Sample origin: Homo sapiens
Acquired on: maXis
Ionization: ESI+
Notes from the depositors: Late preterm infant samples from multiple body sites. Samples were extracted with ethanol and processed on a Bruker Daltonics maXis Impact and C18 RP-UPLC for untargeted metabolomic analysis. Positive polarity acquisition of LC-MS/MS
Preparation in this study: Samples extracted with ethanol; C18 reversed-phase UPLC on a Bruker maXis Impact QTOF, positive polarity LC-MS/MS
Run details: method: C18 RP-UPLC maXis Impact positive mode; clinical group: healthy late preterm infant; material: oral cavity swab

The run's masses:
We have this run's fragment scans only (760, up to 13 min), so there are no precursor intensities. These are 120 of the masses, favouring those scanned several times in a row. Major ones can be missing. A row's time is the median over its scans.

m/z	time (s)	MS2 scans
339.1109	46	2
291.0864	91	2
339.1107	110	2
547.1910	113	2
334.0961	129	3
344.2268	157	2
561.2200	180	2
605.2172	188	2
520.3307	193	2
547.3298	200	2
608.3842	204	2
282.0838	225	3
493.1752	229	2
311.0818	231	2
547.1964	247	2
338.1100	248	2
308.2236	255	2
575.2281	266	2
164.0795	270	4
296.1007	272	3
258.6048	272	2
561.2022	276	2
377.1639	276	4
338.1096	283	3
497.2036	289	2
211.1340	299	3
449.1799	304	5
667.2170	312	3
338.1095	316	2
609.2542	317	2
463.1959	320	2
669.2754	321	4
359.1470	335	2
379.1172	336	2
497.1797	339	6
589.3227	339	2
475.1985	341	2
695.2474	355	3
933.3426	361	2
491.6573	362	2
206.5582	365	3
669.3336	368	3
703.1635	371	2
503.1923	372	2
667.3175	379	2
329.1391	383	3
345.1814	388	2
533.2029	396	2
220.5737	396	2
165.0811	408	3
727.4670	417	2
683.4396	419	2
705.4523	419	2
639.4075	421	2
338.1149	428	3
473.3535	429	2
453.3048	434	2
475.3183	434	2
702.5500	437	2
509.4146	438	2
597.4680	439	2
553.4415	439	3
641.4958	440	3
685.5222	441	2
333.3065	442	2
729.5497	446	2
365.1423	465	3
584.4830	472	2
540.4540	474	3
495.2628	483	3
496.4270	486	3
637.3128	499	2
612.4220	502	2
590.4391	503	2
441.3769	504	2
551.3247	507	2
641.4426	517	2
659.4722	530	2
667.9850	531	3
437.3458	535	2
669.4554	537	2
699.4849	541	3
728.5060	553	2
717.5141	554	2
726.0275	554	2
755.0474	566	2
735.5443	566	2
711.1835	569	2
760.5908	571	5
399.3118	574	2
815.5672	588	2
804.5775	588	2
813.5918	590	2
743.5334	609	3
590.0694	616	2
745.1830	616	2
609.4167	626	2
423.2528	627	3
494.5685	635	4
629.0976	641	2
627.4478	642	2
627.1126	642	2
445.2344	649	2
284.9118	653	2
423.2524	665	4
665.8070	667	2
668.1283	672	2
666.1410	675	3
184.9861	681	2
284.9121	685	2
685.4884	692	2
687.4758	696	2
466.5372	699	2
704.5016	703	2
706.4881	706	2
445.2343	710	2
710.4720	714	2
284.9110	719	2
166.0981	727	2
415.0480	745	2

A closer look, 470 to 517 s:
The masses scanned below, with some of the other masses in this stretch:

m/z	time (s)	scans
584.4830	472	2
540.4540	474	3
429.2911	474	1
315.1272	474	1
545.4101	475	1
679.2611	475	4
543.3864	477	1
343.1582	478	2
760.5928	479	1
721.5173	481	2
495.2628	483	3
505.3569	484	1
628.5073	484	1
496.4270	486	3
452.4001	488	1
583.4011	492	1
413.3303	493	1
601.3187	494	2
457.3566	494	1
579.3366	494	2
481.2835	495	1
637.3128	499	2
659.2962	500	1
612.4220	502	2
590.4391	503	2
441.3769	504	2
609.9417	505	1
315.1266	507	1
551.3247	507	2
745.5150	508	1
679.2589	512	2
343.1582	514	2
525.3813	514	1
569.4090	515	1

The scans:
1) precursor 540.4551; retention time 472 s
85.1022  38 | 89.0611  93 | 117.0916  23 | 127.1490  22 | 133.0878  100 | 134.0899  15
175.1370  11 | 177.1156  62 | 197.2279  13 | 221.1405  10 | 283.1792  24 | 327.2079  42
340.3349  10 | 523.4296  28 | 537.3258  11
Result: Neutral losses: NH3 to 523.4296. Small ions: 127.1490 C9H19+, 89.0611 C4H9O2+, 85.1022 C6H13+. No formula scored well. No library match.

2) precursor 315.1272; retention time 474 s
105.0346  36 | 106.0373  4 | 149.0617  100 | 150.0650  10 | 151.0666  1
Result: [M+H]+ of C18H18O5; probably Diethylene glycol dibenzoate, O=C(OCCOCCOC(=O)c1ccccc1)c1ccccc1 or a near isomer.
Candidates for C18H18O5 [M+H]+, with the chance of each: 0.45 Diethylene glycol dibenzoate, O=C(OCCOCCOC(=O)c1ccccc1)c1ccccc1; 0.55 not listed
Assigned peaks: 105.0346: C7H5O+; 149.0617: C9H9O2+

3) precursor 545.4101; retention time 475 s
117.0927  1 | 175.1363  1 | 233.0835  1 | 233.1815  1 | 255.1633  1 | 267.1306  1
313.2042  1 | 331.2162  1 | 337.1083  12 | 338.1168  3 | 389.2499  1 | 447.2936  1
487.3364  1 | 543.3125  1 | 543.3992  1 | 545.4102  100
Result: Ion formula probably C28H58NaO8+. This ion alone may not settle the call.

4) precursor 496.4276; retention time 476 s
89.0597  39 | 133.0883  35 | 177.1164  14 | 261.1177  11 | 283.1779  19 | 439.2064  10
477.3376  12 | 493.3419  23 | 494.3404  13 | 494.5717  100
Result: Ion formula probably C26H58NO7+. This scan alone may not settle the call.

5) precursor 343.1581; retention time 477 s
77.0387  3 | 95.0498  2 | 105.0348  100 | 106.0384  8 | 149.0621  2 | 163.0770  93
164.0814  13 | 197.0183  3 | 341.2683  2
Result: Tentatively Di(propylene glycol) dibenzoate, CC(COCC(C)OC(=O)c1ccccc1)OC(=O)c1ccccc1 (C20H22O5, [M+H]+).
Candidates for C20H22O5 [M+H]+, with the chance of each: 0.61 Di(propylene glycol) dibenzoate, CC(COCC(C)OC(=O)c1ccccc1)OC(=O)c1ccccc1; 0.11 2-(2-benzoyloxypropoxy)propyl benzoate, CC(COC(=O)c1ccccc1)OCC(C)OC(=O)c1ccccc1; 0.10 3-(3-benzoyloxypropoxy)propyl benzoate, O=C(OCCCOCCCOC(=O)c1ccccc1)c1ccccc1; 0.09 2-(1-benzoyloxypropan-2-yloxy)propyl benzoate, CC(COC(=O)c1ccccc1)OC(C)COC(=O)c1ccccc1; 0.09 not listed
Assigned peaks: 105.0348: C7H5O+; 163.0770: C10H11O2+

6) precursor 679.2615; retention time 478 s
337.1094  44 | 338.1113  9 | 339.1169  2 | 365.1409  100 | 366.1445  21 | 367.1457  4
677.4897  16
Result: Ranked ion formulas (unconfirmed): C33H43O15+, score 0.33. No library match.

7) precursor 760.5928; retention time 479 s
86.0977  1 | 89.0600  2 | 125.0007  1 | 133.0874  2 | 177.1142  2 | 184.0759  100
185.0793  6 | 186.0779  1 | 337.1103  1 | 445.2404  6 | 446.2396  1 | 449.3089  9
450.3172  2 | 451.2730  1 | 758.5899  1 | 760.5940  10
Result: C42H83NO8P+; most likely C42H82NO8P as [M+H]+. No structure assigned.

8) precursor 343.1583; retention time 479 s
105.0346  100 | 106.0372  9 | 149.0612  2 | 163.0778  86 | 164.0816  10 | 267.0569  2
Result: Tentatively Di(propylene glycol) dibenzoate, CC(COCC(C)OC(=O)c1ccccc1)OC(=O)c1ccccc1 (C20H22O5, [M+H]+). Likely class: Benzene and substituted derivatives.
Candidates for C20H22O5 [M+H]+, with the chance of each: 0.61 Di(propylene glycol) dibenzoate, CC(COCC(C)OC(=O)c1ccccc1)OC(=O)c1ccccc1; 0.11 2-(2-benzoyloxypropoxy)propyl benzoate, CC(COC(=O)c1ccccc1)OCC(C)OC(=O)c1ccccc1; 0.10 3-(3-benzoyloxypropoxy)propyl benzoate, O=C(OCCCOCCCOC(=O)c1ccccc1)c1ccccc1; 0.09 2-(1-benzoyloxypropan-2-yloxy)propyl benzoate, CC(COC(=O)c1ccccc1)OC(C)COC(=O)c1ccccc1; 0.09 not listed
Assigned peaks: 105.0346: C7H5O+

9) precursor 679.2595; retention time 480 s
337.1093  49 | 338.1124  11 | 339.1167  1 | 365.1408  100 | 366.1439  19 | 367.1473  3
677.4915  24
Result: Ranked ion formulas (unconfirmed): C33H43O15+, score 0.34. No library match.

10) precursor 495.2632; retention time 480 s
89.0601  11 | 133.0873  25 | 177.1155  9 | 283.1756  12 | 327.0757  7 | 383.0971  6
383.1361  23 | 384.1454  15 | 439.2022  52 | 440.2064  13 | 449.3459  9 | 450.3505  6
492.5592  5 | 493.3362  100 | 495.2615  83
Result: Composition C30H40O4P+; not identified further.

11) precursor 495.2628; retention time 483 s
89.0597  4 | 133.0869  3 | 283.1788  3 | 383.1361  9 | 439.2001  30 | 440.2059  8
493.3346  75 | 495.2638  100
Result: Ion formula probably C30H40O4P+. This scan alone may not settle the call.

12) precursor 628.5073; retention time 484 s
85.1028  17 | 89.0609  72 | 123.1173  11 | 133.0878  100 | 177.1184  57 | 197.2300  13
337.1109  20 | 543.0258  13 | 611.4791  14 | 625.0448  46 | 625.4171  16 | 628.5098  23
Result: Ion formula probably C32H70NO10+. This scan alone may not settle the call.
Candidates for C32H66O10 [M+NH4]+, with the chance of each: 0.26 CCCCCCCCCCCCCCOCCOCCOCCOCCOCCOCCOCCOCCOCCO; 0.03 CCCCCCCCOCCOCCOCCOCCOCCOCCOCCOCCOCCOCCCCCC; 0.03 CCCCCCCOCCOCCOCCOCCOCCOCCOCCOCCOCCOCCCCCCC; 0.68 not listed
Assigned peaks: 85.1028: C6H13+; 89.0609: C4H9O2+; 123.1173: C9H15+; 133.0878: C6H13O3+; 611.4791: C32H67O10+ (loss of NH3)

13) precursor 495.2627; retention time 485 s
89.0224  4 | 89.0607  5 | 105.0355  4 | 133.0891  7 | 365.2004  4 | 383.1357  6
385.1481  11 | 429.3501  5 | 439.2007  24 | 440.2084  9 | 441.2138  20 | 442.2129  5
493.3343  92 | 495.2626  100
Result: Ion formula probably C30H40O4P+. This scan alone may not settle the call.

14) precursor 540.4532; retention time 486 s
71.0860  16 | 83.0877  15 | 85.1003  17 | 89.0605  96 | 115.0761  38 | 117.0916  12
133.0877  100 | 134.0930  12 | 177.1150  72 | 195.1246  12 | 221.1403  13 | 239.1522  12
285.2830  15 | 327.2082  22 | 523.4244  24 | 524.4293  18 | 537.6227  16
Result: Composition C28H62NO8+; not identified further. This scan alone may not settle the call.
Assigned peaks: 71.0860: C5H11+; 85.1003: C6H13+; 115.0761: C6H11O2+; 117.0916: C6H13O2+; 195.1246: C8H19O5+; 523.4244: C28H59O8+ (loss of NH3)

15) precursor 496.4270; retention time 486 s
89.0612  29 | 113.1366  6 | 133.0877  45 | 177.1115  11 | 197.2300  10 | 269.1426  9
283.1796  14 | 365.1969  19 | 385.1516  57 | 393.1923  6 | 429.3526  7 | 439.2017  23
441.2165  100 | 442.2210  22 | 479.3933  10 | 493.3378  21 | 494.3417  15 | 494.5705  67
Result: Ion formula probably C26H58NO7+. This scan alone may not settle the call. Much of the strong signal is not assigned to this ion.

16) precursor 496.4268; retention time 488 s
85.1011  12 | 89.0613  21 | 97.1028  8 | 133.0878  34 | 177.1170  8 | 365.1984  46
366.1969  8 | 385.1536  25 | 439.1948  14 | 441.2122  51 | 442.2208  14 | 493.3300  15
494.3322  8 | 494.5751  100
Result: Ion formula probably C26H58NO7+. This scan alone may not settle the call. Much of the strong signal is not assigned to this ion.

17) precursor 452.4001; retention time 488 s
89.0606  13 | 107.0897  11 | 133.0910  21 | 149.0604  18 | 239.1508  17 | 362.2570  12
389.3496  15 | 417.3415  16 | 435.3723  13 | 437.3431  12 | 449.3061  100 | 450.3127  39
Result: Ion formula probably C24H54NO6+. This scan alone may not settle the call. Much of the strong signal is not assigned to this ion.

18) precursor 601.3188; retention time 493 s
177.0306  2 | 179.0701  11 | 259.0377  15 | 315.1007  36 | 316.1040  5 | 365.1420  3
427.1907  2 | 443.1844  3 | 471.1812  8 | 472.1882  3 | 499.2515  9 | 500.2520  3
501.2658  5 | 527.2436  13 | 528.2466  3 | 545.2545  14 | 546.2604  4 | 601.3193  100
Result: Ion formula probably C28H51NaO10P+. This scan alone may not settle the call.
Assigned peaks: 471.1812: C20H33NaO9P+; 527.2436: C24H41NaO9P+ (loss of C4H10O); 545.2545: C24H43NaO10P+ (loss of C4H8); 601.3193: C28H51NaO10P+ (precursor)

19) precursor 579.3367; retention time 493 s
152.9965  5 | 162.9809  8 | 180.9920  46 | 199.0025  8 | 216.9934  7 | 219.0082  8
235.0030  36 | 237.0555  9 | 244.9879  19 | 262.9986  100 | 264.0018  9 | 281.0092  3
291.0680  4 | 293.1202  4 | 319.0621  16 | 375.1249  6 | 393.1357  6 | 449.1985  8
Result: Ion formula probably C28H52O10P+. This scan alone may not settle the call.

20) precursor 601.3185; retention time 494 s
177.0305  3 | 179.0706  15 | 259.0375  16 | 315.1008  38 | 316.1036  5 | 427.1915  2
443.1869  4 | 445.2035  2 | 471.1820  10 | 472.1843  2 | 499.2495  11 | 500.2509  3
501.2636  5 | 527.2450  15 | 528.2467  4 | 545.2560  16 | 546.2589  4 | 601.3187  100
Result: C28H51NaO10P+; most likely C28H51O10P as [M+Na]+. No structure assigned. This scan alone may not settle the call.
Assigned peaks: 179.0706: C10H11O3+; 527.2450: C24H41NaO9P+ (loss of C4H10O); 545.2560: C24H43NaO10P+ (loss of C4H8); 601.3187: C28H51NaO10P+ (precursor)

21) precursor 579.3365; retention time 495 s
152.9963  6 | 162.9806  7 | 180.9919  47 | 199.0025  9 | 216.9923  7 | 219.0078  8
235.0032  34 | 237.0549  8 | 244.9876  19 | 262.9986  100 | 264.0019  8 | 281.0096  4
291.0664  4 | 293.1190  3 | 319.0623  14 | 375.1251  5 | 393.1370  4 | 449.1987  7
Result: Comes out with scan 20, and the two masses fit one molecule, C28H51O10P, as [M+Na]+ there and [M+H]+ here. That would make the ion C28H52O10P+.

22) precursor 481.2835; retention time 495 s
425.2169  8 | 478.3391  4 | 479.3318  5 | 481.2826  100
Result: Ion formula probably C32H37N2O2+. This scan alone may not settle the call.

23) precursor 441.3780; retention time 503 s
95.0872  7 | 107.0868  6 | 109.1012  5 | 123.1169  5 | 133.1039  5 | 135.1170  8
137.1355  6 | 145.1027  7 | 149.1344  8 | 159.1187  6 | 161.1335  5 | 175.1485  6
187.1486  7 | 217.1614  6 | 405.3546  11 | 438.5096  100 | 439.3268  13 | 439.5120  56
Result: Composition C30H49O2+; not identified further. This scan alone may not settle the call. Much of the strong signal is not assigned to this ion.

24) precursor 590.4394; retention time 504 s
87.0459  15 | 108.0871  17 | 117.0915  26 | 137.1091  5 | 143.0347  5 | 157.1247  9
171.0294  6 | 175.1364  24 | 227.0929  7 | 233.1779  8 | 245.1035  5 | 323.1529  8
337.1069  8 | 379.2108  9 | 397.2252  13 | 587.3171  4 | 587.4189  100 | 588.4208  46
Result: Small ions: 137.1091 C8H13N2+, 87.0459 C4H7O2+. No formula scored well. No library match.

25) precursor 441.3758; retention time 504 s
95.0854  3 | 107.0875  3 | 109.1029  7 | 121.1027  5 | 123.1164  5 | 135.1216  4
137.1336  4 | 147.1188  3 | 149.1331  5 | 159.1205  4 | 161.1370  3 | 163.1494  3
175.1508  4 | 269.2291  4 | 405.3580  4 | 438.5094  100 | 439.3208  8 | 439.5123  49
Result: Composition C30H49O2+; not identified further. This scan alone may not settle the call. Much of the strong signal is not assigned to this ion.

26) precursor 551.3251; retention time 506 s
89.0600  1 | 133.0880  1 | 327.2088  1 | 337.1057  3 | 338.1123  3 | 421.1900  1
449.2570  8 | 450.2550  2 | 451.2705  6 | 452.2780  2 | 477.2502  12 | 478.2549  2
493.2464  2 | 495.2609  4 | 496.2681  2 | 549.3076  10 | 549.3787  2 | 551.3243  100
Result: C33H44FN2O4+; most likely C33H43FN2O4 as [M+H]+. No structure assigned. This scan alone may not settle the call.
Candidates for C33H43FN2O4 [M+H]+, with the chance of each: 0.27 Cc1nc2c(cc(C3CCC(C)(C)CC3)n2C)c(-c2cc(F)c3c(c2C)CCCO3)c1C(OC(C)(C)C)C(=O)O; 0.73 not listed
Assigned peaks: 421.1900: C25H26FN2O3+; 493.2464: C29H34FN2O4+ (loss of C4H10); 495.2609: C29H36FN2O4+ (loss of C4H8); 551.3243: C33H44FN2O4+ (precursor)

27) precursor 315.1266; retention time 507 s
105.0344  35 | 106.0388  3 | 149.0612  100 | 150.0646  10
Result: [M+H]+ of C18H18O5; probably Diethylene glycol dibenzoate, O=C(OCCOCCOC(=O)c1ccccc1)c1ccccc1 or a near isomer.
Candidates for C18H18O5 [M+H]+, with the chance of each: 0.45 Diethylene glycol dibenzoate, O=C(OCCOCCOC(=O)c1ccccc1)c1ccccc1; 0.55 not listed
Assigned peaks: 105.0344: C7H5O+; 149.0612: C9H9O2+

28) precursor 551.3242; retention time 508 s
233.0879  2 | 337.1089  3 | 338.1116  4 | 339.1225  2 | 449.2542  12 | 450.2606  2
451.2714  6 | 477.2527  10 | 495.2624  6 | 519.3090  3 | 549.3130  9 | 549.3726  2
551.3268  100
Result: Ion formula probably C33H44FN2O4+. This scan alone may not settle the call.
Candidates for C33H43FN2O4 [M+H]+, with the chance of each: 0.27 Cc1nc2c(cc(C3CCC(C)(C)CC3)n2C)c(-c2cc(F)c3c(c2C)CCCO3)c1C(OC(C)(C)C)C(=O)O; 0.73 not listed
Assigned peaks: 449.2542: C29H34FO3+; 477.2527: C29H34FN2O3+ (loss of C4H10O); 495.2624: C29H36FN2O4+ (loss of C4H8); 551.3268: C33H44FN2O4+ (precursor)

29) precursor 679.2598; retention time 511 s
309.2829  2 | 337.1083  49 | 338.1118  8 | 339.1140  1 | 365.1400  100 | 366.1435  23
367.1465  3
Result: Ranked ion formulas (unconfirmed): C33H43O15+, score 0.46; C31H44NaO15+, score 0.09. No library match.

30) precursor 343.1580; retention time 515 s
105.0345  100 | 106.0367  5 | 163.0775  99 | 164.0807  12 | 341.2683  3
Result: Tentatively Di(propylene glycol) dibenzoate, CC(COCC(C)OC(=O)c1ccccc1)OC(=O)c1ccccc1 (C20H22O5, [M+H]+). Likely class: Benzene and substituted derivatives.
Candidates for C20H22O5 [M+H]+, with the chance of each: 0.61 Di(propylene glycol) dibenzoate, CC(COCC(C)OC(=O)c1ccccc1)OC(=O)c1ccccc1; 0.11 2-(2-benzoyloxypropoxy)propyl benzoate, CC(COC(=O)c1ccccc1)OCC(C)OC(=O)c1ccccc1; 0.10 3-(3-benzoyloxypropoxy)propyl benzoate, O=C(OCCCOCCCOC(=O)c1ccccc1)c1ccccc1; 0.09 2-(1-benzoyloxypropan-2-yloxy)propyl benzoate, CC(COC(=O)c1ccccc1)OC(C)COC(=O)c1ccccc1; 0.09 not listed
Assigned peaks: 105.0345: C7H5O+; 163.0775: C10H11O2+

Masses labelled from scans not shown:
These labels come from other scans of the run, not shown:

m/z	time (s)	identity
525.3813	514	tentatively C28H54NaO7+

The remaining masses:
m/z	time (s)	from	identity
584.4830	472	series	probably a PEG-type polymer or detergent, in a series with steps of C2H4O
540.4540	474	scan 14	probably C28H62NO8+, in a PEG-type series, so probably a contaminant
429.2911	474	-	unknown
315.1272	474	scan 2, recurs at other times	likely Diethylene glycol dibenzoate or an isomer, C18H18O5 [M+H]+, usually a lab contaminant (perhaps background, or a peak's tail)
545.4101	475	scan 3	tentatively C28H58NaO8+
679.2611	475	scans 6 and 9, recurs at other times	unknown (perhaps background, or a peak's tail)
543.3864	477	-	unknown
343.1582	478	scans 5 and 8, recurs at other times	tentatively Di(propylene glycol) dibenzoate, C20H22O5 [M+H]+, usually a lab contaminant (perhaps background, or a peak's tail)
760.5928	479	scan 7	probably C42H82NO8P [M+H]+
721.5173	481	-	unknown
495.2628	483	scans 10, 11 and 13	probably C30H40O4P+
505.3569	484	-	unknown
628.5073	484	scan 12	tentatively C32H70NO10+, in a PEG-type series, so probably a contaminant
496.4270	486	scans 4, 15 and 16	tentatively C26H58NO7+, in a PEG-type series, so probably a contaminant
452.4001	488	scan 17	tentatively C24H54NO6+ (the spectrum may be mixed), in a PEG-type series, so probably a contaminant
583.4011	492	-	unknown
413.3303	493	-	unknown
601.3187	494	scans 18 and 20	probably C28H51O10P [M+Na]+
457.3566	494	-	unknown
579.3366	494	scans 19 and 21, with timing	probably [M+H]+ of the molecule that gives 601.3187 (C28H51O10P)
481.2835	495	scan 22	tentatively C32H37N2O2+
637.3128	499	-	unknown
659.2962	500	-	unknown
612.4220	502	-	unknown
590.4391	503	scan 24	unknown
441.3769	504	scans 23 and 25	probably C30H49O2+ (the spectrum may be mixed)
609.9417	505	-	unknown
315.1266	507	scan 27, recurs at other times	likely Diethylene glycol dibenzoate or an isomer, C18H18O5 [M+H]+, usually a lab contaminant (perhaps background, or a peak's tail)
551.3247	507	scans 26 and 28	probably C33H43FN2O4 [M+H]+
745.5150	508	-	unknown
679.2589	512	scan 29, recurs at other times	unknown (perhaps background, or a peak's tail)
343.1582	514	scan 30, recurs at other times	tentatively Di(propylene glycol) dibenzoate, C20H22O5 [M+H]+, usually a lab contaminant (perhaps background, or a peak's tail)
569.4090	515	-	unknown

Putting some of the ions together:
- At 494 s, 2 masses probably come from one molecule, C28H51O10P: 601.3187 [M+Na]+ and 579.3366 [M+H]+.